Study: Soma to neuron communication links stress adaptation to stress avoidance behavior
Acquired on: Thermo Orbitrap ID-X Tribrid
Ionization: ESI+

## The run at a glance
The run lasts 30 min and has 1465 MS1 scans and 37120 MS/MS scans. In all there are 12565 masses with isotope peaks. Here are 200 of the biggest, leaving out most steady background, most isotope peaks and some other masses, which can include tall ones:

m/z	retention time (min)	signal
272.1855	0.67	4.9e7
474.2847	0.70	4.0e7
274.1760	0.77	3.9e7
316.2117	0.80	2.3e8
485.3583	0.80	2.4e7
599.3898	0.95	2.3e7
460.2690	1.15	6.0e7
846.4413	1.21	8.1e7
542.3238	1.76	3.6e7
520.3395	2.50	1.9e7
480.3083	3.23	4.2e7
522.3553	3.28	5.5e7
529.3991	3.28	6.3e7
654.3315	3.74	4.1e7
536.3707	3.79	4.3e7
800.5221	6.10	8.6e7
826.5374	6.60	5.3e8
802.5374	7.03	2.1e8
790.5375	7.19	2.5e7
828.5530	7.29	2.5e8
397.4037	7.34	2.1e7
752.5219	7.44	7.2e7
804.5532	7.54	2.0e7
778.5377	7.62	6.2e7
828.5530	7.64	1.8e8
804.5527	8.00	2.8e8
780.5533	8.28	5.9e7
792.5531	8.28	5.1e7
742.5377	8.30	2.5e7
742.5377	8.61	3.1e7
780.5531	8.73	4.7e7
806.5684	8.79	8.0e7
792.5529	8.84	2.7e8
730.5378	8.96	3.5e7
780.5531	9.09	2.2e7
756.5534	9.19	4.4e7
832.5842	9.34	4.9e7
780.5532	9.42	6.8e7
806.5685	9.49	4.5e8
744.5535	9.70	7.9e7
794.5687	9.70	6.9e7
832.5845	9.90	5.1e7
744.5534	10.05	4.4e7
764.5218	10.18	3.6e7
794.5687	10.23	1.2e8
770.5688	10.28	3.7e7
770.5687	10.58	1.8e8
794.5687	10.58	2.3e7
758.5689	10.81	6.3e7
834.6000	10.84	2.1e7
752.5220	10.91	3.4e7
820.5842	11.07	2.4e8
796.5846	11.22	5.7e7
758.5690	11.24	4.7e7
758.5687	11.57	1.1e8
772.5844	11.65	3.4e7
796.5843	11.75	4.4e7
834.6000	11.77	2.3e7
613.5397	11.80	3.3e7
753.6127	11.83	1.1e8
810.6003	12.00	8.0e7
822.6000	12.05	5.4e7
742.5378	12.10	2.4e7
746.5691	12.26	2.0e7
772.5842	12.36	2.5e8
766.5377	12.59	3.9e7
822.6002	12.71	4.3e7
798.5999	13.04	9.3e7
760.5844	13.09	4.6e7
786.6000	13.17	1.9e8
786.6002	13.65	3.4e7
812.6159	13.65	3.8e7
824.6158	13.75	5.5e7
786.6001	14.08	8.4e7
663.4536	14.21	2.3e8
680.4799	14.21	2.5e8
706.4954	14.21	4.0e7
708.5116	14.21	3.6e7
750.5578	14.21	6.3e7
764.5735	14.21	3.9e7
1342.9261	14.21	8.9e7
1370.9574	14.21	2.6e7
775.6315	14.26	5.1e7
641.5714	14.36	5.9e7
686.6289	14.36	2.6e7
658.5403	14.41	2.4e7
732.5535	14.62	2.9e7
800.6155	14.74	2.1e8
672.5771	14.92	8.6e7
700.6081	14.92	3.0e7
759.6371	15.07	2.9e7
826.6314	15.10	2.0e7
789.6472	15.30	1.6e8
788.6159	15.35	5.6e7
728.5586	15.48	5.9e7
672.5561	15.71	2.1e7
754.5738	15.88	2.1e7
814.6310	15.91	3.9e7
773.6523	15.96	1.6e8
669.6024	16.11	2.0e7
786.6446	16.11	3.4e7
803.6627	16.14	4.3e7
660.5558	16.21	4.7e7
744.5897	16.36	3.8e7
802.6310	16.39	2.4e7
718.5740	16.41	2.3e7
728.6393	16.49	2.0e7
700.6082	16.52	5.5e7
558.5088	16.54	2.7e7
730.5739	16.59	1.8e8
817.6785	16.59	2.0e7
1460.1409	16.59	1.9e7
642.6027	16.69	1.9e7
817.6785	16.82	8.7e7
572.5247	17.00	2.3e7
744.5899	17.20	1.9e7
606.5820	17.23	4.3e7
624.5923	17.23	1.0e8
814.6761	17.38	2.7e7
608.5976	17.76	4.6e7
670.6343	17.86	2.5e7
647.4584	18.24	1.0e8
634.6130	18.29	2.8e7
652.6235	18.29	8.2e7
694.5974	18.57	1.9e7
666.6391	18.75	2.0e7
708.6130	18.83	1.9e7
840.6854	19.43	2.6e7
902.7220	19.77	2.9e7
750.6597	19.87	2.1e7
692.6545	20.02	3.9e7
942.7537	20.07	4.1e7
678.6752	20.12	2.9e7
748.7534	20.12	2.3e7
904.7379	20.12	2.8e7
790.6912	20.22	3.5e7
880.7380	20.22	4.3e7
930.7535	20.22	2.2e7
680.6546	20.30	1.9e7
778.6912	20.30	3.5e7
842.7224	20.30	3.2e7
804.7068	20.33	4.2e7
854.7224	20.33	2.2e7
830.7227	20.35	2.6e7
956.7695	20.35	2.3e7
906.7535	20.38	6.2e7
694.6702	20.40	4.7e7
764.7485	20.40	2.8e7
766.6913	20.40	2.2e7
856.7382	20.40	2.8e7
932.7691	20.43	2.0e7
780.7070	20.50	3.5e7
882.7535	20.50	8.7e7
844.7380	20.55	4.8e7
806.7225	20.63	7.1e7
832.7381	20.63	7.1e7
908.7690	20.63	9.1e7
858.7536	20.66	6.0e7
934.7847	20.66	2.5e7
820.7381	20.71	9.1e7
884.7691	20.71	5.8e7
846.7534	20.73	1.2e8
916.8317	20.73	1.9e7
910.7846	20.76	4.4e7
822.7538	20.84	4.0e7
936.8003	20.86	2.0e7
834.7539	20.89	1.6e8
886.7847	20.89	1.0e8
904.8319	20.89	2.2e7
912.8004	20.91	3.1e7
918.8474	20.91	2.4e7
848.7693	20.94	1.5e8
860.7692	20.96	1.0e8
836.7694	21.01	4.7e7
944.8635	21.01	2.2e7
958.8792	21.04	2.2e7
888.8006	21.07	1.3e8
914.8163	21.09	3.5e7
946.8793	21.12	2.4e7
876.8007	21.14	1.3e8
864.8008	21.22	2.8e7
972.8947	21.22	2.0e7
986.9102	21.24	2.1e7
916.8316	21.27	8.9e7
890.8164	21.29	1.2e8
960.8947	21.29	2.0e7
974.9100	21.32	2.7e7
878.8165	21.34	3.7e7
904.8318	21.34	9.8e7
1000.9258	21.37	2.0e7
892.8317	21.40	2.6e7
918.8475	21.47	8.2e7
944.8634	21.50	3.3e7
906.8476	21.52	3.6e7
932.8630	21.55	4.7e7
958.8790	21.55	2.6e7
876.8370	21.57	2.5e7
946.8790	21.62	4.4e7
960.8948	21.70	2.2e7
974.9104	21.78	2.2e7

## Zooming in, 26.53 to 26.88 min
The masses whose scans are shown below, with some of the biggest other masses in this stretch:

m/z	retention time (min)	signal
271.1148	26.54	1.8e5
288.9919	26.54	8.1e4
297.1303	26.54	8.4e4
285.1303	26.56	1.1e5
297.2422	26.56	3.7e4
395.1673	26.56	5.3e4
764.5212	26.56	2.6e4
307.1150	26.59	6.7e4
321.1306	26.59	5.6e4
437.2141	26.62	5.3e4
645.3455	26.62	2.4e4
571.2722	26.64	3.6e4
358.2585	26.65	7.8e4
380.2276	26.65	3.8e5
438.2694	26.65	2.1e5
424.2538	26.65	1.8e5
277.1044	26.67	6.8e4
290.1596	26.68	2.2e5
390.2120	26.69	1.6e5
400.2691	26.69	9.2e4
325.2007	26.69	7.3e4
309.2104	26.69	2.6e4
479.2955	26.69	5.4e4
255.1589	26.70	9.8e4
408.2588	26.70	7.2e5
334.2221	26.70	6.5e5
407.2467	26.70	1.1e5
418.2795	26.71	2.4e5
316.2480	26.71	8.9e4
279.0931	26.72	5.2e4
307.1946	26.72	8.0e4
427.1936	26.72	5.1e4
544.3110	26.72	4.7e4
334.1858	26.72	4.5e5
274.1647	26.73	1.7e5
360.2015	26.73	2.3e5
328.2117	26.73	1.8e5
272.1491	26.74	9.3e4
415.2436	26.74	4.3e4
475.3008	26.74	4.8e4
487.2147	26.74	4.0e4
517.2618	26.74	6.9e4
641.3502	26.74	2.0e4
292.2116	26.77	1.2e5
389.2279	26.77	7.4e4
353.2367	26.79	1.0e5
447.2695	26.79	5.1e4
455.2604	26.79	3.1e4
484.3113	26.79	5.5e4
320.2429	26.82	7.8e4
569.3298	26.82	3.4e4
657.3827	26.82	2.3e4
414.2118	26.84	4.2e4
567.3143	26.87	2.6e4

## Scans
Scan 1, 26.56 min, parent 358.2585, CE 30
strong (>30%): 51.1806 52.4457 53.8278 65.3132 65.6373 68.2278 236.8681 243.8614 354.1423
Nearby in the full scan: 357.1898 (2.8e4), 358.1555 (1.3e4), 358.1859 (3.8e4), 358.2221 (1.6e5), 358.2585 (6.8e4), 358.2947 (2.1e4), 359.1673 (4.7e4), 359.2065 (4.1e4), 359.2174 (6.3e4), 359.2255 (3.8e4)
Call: Tentative composition C19H36NO5+. Another ion of the same compound would help confirm this. Some main peaks are unassigned, so the spectrum may be mixed. The spectrum may be mixed.

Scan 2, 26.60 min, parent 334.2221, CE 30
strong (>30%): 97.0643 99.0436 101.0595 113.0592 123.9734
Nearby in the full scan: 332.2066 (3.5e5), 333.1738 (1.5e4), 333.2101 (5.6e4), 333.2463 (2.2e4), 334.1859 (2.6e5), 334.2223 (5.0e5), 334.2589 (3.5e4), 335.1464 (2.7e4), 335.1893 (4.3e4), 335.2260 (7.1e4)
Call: The ion is C16H32NO6+. (p = 0.93).
Chance of each structure for C16H31NO6 [M+H]+:
CNC1C(C)OC(OC2C(C)OC(OC)CC2OC)CC1OC: 0.10
other: 0.90
Peaks:
97.0643 C6H9O+
99.0436 C5H7O2+
101.0595 C5H9O2+
113.0592 C6H9O2+

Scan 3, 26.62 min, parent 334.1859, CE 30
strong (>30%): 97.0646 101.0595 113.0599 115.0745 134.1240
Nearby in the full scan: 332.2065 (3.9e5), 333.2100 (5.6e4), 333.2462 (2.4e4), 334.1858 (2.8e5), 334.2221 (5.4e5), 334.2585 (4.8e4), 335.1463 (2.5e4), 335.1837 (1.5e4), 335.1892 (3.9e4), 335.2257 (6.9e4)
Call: The ion is C15H28NO7+. (p = 0.93).
Peaks:
97.0646 C6H9O+
101.0595 C5H9O2+
113.0599 C6H9O2+
115.0745 C6H11O2+

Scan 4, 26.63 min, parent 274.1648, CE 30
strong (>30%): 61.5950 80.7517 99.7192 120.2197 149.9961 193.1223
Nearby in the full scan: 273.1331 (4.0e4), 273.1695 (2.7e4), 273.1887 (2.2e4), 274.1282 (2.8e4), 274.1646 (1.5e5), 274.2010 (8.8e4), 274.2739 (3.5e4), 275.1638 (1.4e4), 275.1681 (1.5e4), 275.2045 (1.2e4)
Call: The ion is C13H24NO5+. A better scan would help confirm this. The spectrum may be mixed.

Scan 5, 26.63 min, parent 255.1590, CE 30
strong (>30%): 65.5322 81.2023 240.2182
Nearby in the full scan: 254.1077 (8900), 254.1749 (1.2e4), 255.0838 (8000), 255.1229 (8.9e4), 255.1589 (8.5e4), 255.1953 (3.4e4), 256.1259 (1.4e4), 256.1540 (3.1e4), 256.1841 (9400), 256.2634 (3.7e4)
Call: Tentative composition C14H23O4+. A better scan would help confirm this. Some main peaks are unassigned, so the spectrum may be mixed. The spectrum may be mixed.

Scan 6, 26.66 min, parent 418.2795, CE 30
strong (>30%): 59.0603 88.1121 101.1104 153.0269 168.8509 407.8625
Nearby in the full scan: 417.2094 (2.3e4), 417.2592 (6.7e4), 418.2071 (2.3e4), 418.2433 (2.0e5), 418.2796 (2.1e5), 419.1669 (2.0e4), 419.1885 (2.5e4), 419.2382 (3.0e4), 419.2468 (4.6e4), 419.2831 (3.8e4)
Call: Tentative composition C21H40NO7+. Another ion of the same compound would help confirm this. Some main peaks are unassigned, so the spectrum may be mixed. The spectrum may be mixed.

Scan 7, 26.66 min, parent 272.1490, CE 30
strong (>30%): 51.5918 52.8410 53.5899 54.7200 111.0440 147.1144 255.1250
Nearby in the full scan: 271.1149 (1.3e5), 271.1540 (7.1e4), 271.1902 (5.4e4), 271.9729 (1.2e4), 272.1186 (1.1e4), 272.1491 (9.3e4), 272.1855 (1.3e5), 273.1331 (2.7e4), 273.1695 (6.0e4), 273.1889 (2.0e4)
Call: Tentative composition C13H22NO5+. A better scan would help confirm this. Some main peaks are unassigned, so the spectrum may be mixed. The spectrum may be mixed.

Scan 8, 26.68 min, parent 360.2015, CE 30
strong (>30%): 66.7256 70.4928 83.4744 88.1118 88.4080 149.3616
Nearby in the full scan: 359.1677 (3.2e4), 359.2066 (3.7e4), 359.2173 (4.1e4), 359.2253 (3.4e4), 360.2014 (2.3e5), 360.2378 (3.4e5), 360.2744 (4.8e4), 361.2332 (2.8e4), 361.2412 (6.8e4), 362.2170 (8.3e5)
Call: Tentative composition C17H30NO7+. A better scan would help confirm this. Some main peaks are unassigned, so the spectrum may be mixed. The spectrum may be mixed.

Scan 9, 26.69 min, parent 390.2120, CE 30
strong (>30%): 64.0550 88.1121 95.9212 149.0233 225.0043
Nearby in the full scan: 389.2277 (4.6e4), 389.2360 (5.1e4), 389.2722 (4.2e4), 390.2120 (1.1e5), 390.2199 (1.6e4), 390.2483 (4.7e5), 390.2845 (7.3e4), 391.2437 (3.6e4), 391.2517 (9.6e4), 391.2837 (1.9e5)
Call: Tentative composition C18H32NO8+. A better scan would help confirm this. Some main peaks are unassigned, so the spectrum may be mixed. The spectrum may be mixed.

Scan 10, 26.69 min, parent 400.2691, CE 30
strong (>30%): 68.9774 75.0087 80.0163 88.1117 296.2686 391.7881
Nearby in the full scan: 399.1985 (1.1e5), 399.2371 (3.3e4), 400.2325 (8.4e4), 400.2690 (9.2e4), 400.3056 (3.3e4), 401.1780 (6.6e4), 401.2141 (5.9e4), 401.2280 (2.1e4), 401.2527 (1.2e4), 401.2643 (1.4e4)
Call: Tentative composition C21H38NO6+. A better scan would help confirm this. The spectrum may be mixed.

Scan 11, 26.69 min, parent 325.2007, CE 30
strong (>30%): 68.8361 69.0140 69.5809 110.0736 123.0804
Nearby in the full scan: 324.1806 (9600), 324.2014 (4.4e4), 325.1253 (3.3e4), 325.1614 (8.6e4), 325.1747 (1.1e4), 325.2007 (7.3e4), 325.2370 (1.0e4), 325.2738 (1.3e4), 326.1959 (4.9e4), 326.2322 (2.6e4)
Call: Tentative composition C18H29O5+. Another ion of the same compound would help confirm this. Some main peaks are unassigned, so the spectrum may be mixed. The spectrum may be mixed.

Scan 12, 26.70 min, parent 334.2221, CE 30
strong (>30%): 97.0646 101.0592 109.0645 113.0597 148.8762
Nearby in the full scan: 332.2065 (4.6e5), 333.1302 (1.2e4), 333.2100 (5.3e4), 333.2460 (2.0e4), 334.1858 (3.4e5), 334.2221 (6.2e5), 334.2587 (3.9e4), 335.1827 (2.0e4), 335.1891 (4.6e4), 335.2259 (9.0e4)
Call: The ion is C16H32NO6+. (p = 0.97).
Chance of each structure for C16H28O6 [M+NH4]+:
CCCCOC1C(C2COC(C)(C)O2)OC2OC(C)(C)OC21: 0.10
other: 0.90
Peaks:
97.0646 C6H9O+
101.0592 C5H9O2+
109.0645 C7H9O+
113.0597 C6H9O2+

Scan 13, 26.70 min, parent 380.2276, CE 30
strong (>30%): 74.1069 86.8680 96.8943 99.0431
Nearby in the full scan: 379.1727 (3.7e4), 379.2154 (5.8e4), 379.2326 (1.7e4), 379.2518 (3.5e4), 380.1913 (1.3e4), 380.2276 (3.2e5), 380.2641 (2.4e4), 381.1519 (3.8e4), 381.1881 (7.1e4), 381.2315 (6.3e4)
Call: The ion is C17H34NO8+. A better scan would help confirm this. Some main peaks are unassigned, so the spectrum may be mixed.

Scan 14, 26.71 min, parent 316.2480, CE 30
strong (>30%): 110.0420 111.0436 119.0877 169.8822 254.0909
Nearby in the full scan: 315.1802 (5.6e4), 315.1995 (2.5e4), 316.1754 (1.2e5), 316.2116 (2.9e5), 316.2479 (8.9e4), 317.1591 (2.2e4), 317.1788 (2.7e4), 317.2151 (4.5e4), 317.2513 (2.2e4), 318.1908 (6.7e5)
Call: Tentative composition C17H34NO4+. A better scan would help confirm this. Some main peaks are unassigned, so the spectrum may be mixed. The spectrum may be mixed.

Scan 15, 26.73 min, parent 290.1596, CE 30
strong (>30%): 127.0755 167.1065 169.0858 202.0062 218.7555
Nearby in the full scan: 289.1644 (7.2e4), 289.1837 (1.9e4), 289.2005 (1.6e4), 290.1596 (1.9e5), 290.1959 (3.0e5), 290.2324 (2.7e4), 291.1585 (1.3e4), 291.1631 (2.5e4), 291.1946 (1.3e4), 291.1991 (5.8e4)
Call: The ion is C13H24NO6+. (p = 0.94).
Chance of each structure for C13H23NO6 [M+H]+:
diethyl 2-[(2S)-4-methyl-1-nitropentan-2-yl]propanedioate, CCOC(=O)C(C(=O)OCC)C(CC(C)C)C[N+](=O)[O-]: 0.28
other: 0.72
Peaks:
127.0755 C7H11O2+
167.1065 C10H15O2+
169.0858 C9H13O3+

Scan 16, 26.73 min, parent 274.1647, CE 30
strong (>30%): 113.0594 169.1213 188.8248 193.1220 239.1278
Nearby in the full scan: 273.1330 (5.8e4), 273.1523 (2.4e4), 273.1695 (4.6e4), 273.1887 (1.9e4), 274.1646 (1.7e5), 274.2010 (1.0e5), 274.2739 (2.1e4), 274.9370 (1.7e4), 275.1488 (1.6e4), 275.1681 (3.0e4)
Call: The ion is C13H24NO5+. (p = 0.93).
Peaks:
113.0594 C6H9O2+
169.1213 C10H17O2+
193.1220 C12H17O2+
239.1278 C13H19O4+

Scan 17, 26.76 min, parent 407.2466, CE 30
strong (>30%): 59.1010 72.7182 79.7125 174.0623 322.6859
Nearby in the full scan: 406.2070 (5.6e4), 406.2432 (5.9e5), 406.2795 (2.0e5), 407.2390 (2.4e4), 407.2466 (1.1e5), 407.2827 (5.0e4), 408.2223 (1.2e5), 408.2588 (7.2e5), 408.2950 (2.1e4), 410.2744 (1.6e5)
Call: Tentative composition C19H36NO8+. What was isolated is the M+1 isotope of that ion.

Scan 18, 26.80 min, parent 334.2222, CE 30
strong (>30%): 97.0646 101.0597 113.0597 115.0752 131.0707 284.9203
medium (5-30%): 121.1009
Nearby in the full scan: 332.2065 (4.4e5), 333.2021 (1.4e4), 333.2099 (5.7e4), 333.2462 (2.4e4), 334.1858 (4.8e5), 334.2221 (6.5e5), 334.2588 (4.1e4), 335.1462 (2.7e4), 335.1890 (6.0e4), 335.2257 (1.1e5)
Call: The ion is C16H32NO6+. (p = 0.95).
Peaks:
97.0646 C6H9O+
101.0597 C5H9O2+
113.0597 C6H9O2+
115.0752 C6H11O2+
121.1009 C9H13+
131.0707 C6H11O3+

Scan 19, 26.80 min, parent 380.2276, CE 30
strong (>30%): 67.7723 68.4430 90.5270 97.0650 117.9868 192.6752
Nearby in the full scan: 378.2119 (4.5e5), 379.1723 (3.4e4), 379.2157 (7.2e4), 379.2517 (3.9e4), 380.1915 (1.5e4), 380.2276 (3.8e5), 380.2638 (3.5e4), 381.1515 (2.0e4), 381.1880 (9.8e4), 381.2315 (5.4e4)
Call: The ion is C17H34NO8+. A better scan would help confirm this. Some main peaks are unassigned, so the spectrum may be mixed.

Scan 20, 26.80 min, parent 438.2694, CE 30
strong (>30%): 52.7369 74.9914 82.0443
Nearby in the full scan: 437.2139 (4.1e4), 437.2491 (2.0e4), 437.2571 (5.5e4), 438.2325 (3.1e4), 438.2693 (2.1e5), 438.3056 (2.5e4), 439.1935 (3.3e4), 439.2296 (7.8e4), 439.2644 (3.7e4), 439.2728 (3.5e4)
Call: Tentative composition C20H40NO9+. Another ion of the same compound would help confirm this. Some main peaks are unassigned, so the spectrum may be mixed.

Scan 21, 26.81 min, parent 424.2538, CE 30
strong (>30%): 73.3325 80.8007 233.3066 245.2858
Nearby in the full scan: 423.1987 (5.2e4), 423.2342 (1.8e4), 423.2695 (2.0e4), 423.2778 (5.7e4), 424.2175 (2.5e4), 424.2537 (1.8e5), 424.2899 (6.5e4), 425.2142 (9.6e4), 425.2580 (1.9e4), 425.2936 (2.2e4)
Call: Tentative composition C19H38NO9+. Another ion of the same compound would help confirm this. Some main peaks are unassigned, so the spectrum may be mixed.

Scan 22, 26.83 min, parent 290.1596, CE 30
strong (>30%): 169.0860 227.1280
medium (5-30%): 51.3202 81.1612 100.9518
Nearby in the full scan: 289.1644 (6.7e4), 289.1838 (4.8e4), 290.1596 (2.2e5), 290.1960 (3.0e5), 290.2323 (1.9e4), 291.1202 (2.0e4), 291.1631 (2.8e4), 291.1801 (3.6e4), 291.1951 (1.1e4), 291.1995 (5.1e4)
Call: The ion is C13H24NO6+. (p = 0.98) The spectrum may be mixed.
Peaks:
169.0860 C9H13O3+
227.1280 C12H19O4+

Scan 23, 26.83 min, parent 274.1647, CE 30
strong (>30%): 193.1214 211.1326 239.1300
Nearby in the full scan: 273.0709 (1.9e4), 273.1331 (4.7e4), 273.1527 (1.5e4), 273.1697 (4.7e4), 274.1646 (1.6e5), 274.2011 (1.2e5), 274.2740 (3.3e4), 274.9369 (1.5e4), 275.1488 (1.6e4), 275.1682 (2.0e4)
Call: The ion is C13H24NO5+. (p = 0.95).
Chance of each structure for C13H20O5 [M+NH4]+:
Hexylaconitic acid A, CCCCCCC(C(=O)O)=C(CC(=O)O)C(C)=O: 0.15
CC12CCCC(OC=O)C1(O)CC(C(=O)O)CC2: 0.04
other: 0.81
Peaks:
193.1214 C12H17O2+
211.1326 C12H19O3+

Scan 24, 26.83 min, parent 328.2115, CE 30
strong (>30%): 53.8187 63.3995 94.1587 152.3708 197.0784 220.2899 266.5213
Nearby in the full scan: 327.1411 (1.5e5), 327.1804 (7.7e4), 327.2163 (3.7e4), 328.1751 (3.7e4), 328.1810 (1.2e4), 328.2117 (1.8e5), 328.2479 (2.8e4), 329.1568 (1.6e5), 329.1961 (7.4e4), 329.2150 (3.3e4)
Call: Tentative composition C17H30NO5+. A better scan would help confirm this. Some main peaks are unassigned, so the spectrum may be mixed.

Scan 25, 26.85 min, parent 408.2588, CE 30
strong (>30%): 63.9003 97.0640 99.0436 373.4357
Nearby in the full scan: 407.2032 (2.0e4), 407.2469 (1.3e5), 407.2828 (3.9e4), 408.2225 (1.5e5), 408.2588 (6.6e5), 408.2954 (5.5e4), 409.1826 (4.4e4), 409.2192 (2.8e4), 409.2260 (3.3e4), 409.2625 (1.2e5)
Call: Tentative composition C19H38NO8+. A better scan would help confirm this. (p = 0.71).
Peaks:
97.0640 C6H9O+
99.0436 C5H7O2+

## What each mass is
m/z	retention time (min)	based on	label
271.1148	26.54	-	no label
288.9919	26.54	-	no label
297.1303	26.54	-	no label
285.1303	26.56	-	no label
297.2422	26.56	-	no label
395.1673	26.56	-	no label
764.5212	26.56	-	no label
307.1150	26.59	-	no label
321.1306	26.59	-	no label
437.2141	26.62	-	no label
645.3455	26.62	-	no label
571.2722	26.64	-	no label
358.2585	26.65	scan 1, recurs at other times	tentatively C19H36NO5+ (the spectrum may be mixed) (perhaps background, or a peak's tail)
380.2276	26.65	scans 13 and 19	probably C17H34NO8+ (the spectrum may be mixed)
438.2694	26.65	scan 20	tentatively C20H40NO9+ (the spectrum may be mixed)
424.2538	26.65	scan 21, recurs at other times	tentatively C19H38NO9+ (the spectrum may be mixed) (perhaps background, or a peak's tail)
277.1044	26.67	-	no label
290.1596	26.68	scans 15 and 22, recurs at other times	C13H24NO6+ (perhaps background, or a peak's tail)
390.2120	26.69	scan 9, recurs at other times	tentatively C18H32NO8+ (the spectrum may be mixed) (perhaps background, or a peak's tail)
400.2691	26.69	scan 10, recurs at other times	tentatively C21H38NO6+ (the spectrum may be mixed) (perhaps background, or a peak's tail)
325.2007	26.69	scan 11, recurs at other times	tentatively C18H29O5+ (the spectrum may be mixed) (perhaps background, or a peak's tail)
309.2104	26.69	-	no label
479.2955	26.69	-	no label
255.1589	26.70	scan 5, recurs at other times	tentatively C14H23O4+ (the spectrum may be mixed) (perhaps background, or a peak's tail)
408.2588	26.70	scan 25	tentatively C19H38NO8+
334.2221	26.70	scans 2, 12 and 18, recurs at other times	C16H32NO6+ (perhaps background, or a peak's tail)
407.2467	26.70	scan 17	perhaps an isotope peak of C19H36NO8+
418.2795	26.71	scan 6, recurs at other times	tentatively C21H40NO7+ (the spectrum may be mixed) (perhaps background, or a peak's tail)
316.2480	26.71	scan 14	tentatively C17H34NO4+ (the spectrum may be mixed)
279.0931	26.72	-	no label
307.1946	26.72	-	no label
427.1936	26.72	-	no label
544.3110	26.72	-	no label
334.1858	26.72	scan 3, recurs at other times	C15H28NO7+ (perhaps background, or a peak's tail)
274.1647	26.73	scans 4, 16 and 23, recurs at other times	probably C13H24NO5+ (the spectrum may be mixed) (perhaps background, or a peak's tail)
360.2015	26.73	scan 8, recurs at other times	tentatively C17H30NO7+ (the spectrum may be mixed) (perhaps background, or a peak's tail)
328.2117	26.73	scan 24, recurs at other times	tentatively C17H30NO5+ (the spectrum may be mixed) (perhaps background, or a peak's tail)
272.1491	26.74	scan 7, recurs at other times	tentatively C13H22NO5+ (the spectrum may be mixed) (perhaps background, or a peak's tail)
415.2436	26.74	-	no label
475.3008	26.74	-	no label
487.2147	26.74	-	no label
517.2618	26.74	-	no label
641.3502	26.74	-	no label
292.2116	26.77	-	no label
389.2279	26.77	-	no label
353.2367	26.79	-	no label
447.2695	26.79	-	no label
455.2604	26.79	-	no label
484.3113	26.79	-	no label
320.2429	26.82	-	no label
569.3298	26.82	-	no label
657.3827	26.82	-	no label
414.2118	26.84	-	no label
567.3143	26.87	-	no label